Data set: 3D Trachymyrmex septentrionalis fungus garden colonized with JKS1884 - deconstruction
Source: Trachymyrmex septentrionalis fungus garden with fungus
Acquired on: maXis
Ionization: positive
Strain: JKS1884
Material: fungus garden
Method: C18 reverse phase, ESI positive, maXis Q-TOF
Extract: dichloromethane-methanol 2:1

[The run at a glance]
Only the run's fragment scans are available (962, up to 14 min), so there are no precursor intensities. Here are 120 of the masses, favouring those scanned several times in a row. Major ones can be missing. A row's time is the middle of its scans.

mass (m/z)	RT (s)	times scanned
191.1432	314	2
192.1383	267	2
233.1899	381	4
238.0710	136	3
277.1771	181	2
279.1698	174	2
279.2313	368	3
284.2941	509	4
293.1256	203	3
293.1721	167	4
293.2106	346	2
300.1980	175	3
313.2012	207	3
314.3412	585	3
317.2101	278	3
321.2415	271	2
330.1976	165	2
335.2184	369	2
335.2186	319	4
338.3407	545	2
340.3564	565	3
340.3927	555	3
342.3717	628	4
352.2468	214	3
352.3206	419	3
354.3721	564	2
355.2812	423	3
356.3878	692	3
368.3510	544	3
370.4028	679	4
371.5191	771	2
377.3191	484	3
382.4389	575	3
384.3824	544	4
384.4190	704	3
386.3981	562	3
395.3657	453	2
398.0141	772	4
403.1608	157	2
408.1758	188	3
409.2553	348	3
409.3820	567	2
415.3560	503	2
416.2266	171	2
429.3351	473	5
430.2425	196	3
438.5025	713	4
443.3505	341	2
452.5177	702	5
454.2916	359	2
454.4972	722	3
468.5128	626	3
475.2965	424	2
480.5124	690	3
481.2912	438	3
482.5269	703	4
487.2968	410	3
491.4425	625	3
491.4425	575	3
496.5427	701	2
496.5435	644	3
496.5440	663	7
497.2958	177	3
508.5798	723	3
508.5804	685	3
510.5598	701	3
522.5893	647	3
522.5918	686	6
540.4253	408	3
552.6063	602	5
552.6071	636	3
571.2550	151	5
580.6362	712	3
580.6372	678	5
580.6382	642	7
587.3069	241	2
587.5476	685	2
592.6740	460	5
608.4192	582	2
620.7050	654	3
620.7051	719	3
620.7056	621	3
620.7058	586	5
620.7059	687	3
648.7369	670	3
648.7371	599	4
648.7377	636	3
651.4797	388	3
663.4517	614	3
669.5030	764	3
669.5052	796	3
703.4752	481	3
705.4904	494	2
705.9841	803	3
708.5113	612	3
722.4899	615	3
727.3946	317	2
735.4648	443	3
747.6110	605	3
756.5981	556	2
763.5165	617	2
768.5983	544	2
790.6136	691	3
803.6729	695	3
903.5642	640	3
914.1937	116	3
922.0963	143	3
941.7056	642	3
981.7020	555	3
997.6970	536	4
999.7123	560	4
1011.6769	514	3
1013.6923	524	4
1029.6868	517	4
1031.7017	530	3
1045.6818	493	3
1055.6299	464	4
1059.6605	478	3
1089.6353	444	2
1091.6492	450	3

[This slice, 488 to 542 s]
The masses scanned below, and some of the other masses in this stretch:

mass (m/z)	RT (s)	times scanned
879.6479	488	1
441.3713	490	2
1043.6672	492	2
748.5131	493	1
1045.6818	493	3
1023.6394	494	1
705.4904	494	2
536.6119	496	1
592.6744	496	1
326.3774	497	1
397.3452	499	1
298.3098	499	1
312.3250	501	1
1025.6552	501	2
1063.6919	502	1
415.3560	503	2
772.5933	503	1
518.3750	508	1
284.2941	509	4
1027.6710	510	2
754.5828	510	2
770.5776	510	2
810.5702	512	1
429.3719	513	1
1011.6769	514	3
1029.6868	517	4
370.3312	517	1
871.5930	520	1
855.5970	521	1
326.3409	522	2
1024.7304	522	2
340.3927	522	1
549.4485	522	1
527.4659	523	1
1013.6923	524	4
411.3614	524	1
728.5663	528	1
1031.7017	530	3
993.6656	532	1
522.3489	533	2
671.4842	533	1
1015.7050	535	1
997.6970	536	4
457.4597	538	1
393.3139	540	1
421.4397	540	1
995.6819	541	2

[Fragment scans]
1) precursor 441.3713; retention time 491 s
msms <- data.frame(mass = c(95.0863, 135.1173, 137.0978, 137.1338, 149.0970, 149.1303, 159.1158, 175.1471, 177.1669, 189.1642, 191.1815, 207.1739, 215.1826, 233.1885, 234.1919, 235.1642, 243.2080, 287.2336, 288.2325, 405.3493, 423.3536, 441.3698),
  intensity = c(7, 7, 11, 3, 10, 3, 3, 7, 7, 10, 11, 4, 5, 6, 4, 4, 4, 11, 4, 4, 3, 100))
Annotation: By mass alone: 135.1173 C10H15+.

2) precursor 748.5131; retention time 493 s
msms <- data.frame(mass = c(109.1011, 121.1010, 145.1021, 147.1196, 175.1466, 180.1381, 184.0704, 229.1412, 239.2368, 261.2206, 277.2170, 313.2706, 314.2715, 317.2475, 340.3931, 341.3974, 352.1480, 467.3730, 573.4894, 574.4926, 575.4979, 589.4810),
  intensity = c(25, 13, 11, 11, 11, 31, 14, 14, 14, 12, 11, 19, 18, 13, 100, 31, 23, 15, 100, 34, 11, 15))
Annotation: Best ion formula, uncertain: C39H75NO10P+. This scan alone may not settle the call. Confidence 0.65.
Assigned peaks:
- 109.1011 = C8H13+
- 121.1010 = C9H13+
- 145.1021 = C11H13+
- 180.1381 = C11H18NO+
- 239.2368 = C16H31O+
- 277.2170 = C18H29O2+
- 317.2475 = C21H33O2+
- 340.3931 = C23H50N+
- 467.3730 = C28H51O5+
- 573.4894 = C37H65O4+

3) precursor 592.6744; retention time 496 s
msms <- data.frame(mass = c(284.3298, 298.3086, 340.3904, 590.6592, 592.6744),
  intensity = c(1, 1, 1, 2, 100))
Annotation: Ion formula C41H86N+; adduct and structure open. This scan alone may not settle the call.

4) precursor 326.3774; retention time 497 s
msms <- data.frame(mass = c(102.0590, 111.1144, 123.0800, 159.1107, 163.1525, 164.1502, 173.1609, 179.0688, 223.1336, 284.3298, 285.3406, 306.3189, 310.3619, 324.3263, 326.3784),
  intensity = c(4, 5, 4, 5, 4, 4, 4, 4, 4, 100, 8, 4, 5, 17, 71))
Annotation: Ion formula C22H48N+; adduct and structure open. This scan alone may not settle the call.

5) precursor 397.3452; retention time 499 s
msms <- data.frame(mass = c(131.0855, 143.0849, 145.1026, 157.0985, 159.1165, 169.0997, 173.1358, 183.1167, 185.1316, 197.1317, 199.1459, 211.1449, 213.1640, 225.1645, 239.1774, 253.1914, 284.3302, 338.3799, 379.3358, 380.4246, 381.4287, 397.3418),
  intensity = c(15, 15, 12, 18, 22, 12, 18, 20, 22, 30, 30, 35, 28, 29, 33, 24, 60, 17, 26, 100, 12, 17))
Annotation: Ion formula C28H45O+; adduct and structure open. This scan alone may not settle the call.

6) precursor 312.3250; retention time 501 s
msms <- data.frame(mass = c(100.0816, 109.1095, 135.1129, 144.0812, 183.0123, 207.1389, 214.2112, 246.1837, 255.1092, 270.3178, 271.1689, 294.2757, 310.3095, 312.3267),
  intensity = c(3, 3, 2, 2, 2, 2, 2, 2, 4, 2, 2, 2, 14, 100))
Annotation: Best ion formula, uncertain: C20H42NO+. This scan alone may not settle the call.

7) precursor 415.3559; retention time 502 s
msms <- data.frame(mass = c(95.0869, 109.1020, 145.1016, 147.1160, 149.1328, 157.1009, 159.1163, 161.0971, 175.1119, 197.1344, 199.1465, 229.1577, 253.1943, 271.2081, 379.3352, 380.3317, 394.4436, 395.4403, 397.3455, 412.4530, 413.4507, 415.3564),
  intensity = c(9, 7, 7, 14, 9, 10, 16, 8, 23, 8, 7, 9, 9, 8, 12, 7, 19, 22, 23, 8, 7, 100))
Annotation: C28H47O2+; most likely C28H46O2 as [M+H]+. No structure assigned.

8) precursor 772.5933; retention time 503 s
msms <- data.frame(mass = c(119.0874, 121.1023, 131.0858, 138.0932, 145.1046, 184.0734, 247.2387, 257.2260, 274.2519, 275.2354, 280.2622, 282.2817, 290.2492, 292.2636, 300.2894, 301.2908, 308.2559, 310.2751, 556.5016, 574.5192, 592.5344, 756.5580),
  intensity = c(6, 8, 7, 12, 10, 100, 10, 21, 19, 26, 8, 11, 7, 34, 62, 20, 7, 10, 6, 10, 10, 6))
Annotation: By mass alone: 131.0858 C10H11+.

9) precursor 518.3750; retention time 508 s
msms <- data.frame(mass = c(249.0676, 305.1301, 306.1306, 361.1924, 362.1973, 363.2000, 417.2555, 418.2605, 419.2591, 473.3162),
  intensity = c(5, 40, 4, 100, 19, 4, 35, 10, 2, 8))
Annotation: Tentative formulas, best first: C31H53NO3P+ 0.16.

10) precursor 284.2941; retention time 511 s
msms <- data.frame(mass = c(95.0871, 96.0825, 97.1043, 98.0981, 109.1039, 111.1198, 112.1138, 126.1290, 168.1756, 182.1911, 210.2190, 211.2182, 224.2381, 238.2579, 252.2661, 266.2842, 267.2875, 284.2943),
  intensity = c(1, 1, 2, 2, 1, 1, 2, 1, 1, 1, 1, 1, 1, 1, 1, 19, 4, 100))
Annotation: Best ion formula, uncertain: C18H38NO+. This scan alone may not settle the call. Confidence 0.84.
Assigned peaks:
- 266.2842 = C18H36N+ loss of H2O
- 284.2943 = precursor

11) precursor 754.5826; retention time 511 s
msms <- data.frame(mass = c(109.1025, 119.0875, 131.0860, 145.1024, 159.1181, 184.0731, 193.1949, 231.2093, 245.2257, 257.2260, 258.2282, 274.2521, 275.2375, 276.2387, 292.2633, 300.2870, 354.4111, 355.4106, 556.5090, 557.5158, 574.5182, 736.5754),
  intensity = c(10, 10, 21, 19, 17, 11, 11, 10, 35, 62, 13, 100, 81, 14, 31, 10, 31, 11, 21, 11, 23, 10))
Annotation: Ion formula C43H80NO9+; adduct and structure open. Confidence 0.98. Class: Sphingolipids.
Assigned peaks:
- 131.0860 = C10H11+
- 193.1949 = C14H25+
- 245.2257 = C18H29+
- 257.2260 = C19H29+
- 275.2375 = C19H31O+
- 292.2633 = C19H34NO+
- 354.4111 = C24H52N+
- 556.5090 = C37H66NO2+
- 557.5158 = C34H69O5+
- 574.5182 = C37H68NO3+
- 736.5754 = C43H78NO8+ loss of H2O

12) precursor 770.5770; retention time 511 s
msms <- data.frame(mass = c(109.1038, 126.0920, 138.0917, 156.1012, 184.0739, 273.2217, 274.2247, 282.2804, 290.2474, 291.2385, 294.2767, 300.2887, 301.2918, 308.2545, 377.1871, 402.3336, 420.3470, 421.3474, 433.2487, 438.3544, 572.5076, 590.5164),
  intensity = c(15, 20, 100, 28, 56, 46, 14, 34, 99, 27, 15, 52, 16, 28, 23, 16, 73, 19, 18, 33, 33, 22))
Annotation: Losses from the precursor: C6H12O6 to 590.5164. By mass alone: 138.0917 C8H12NO+, 126.0920 C7H12NO+.

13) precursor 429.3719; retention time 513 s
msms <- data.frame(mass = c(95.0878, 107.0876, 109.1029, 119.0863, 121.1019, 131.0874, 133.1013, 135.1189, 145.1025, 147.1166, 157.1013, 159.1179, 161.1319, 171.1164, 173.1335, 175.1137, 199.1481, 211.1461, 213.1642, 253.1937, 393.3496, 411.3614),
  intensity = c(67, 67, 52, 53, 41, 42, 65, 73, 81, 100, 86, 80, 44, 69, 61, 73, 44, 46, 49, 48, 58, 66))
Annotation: Ion formula C29H49O2+; adduct and structure open. Confidence 0.98. Class: Steroids and steroid derivatives. This scan alone may not settle the call.
Assigned peaks:
- 119.0863 = C9H11+
- 121.1019 = C9H13+
- 133.1013 = C10H13+
- 147.1166 = C11H15+
- 157.1013 = C12H13+
- 159.1179 = C12H15+
- 161.1319 = C12H17+
- 171.1164 = C13H15+
- 173.1335 = C13H17+
- 199.1481 = C15H19+
- 213.1642 = C16H21+
- 411.3614 = C29H47O+ loss of H2O

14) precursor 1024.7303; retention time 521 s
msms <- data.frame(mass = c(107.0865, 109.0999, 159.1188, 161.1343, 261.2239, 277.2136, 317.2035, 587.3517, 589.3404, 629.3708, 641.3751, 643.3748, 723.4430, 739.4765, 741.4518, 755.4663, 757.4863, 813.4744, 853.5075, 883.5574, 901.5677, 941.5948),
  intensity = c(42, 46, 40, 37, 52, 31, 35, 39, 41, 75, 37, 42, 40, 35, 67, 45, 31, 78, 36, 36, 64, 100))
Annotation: Unknown.

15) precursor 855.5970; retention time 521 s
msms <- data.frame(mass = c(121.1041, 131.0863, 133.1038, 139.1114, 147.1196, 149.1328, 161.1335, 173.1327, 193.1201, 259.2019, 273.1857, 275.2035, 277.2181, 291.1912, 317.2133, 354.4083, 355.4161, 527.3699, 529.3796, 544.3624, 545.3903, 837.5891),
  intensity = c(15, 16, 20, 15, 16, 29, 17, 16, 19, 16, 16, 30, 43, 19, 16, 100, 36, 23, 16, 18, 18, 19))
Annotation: Losses from the precursor: H2O to 837.5891. By mass alone: 173.1327 C13H17+, 149.1328 C11H17+.

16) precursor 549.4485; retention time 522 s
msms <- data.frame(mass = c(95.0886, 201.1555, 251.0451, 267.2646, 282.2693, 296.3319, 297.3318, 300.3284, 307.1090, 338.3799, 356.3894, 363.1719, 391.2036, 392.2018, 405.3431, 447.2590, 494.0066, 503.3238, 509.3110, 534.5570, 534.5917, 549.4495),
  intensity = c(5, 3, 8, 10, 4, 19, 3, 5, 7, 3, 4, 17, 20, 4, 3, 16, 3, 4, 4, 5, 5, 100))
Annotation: Ion formula C32H62NaO5+; adduct and structure open. This ion alone may not settle the call.

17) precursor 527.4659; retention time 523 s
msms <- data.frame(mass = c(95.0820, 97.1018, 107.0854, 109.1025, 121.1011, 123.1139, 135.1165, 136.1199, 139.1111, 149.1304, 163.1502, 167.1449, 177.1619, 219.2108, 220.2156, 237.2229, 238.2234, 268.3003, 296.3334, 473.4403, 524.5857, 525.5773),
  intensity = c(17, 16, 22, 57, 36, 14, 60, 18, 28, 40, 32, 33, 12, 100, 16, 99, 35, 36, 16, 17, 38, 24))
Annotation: By mass alone: 135.1165 C10H15+, 121.1011 C9H13+, 107.0854 C8H11+, 97.1018 C7H13+.

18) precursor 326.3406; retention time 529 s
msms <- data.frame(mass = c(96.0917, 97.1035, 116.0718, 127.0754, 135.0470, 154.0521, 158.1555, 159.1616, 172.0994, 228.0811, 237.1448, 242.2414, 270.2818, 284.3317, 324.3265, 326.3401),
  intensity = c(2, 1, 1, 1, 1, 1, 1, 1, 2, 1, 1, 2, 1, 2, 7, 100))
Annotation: Tentative formulas, best first: C21H44NO+ 0.12. Losses from the precursor: C2H2O to 284.3317.

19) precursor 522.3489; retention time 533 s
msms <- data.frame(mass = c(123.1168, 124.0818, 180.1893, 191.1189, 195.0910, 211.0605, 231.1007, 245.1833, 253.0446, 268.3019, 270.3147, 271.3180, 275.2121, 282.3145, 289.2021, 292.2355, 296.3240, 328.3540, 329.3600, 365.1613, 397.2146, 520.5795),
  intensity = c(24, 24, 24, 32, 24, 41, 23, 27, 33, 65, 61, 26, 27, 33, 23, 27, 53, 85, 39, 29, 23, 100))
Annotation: By mass alone: 123.1168 C9H15+.

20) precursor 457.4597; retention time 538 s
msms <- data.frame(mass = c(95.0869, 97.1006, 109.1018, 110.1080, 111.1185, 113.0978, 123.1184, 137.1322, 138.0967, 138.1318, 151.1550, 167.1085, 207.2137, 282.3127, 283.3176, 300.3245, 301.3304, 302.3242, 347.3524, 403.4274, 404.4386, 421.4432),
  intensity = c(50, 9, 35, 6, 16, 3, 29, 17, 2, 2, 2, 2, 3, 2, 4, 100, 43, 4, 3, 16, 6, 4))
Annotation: Best ion formula, uncertain: C29H61O3+. This scan alone may not settle the call. Some main peaks are unassigned, so the spectrum may be mixed.

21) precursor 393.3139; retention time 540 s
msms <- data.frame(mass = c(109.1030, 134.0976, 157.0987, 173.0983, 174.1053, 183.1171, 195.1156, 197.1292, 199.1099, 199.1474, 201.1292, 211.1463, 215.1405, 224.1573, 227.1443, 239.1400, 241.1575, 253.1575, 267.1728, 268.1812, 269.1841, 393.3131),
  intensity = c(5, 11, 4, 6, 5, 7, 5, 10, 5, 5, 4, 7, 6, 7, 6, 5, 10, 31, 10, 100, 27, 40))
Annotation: Best ion formula, uncertain: C28H41O+. This scan alone may not settle the call.

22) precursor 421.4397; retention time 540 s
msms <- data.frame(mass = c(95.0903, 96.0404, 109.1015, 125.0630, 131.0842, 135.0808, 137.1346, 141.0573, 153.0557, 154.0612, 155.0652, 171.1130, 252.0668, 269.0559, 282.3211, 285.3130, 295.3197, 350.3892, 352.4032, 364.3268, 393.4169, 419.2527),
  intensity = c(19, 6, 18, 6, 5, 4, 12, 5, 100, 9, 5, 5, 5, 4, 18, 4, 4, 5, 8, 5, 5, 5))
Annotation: By mass alone: 171.1130 C8H15N2O2+, 109.1015 C8H13+.

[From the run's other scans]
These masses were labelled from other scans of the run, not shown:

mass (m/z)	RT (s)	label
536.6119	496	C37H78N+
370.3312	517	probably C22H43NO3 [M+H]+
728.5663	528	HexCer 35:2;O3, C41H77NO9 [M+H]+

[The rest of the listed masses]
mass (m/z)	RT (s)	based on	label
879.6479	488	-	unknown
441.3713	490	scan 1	unknown
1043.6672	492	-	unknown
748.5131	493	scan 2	tentatively C39H75NO10P+
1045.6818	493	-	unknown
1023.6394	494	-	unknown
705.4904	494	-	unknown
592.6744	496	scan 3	probably C41H86N+
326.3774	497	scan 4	probably C22H48N+
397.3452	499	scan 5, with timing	probably [M+H-H2O]+ of the molecule that gives 415.3560 (C28H46O2)
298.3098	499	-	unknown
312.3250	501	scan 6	tentatively C20H42NO+
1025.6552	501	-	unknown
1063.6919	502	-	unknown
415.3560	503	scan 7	probably C28H46O2 [M+H]+
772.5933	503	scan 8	unknown
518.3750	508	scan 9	unknown
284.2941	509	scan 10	tentatively C18H38NO+
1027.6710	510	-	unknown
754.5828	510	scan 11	C43H80NO9+
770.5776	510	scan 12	unknown
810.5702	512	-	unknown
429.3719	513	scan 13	probably C29H49O2+
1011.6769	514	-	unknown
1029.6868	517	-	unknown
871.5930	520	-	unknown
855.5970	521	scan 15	unknown
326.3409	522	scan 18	unknown
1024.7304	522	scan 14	unknown
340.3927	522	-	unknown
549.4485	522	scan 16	probably C32H62NaO5+
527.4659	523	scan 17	unknown
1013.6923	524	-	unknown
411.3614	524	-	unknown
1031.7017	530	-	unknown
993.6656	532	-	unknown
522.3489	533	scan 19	unknown
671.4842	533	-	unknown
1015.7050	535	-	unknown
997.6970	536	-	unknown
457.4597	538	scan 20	tentatively C29H61O3+ (the spectrum may be mixed)
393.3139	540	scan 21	tentatively C28H41O+
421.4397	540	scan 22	unknown
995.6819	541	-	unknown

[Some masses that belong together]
- At 503 s, 2 masses probably come from one molecule, C28H46O2: 415.3560 [M+H]+ and 397.3452 [M+H-H2O]+.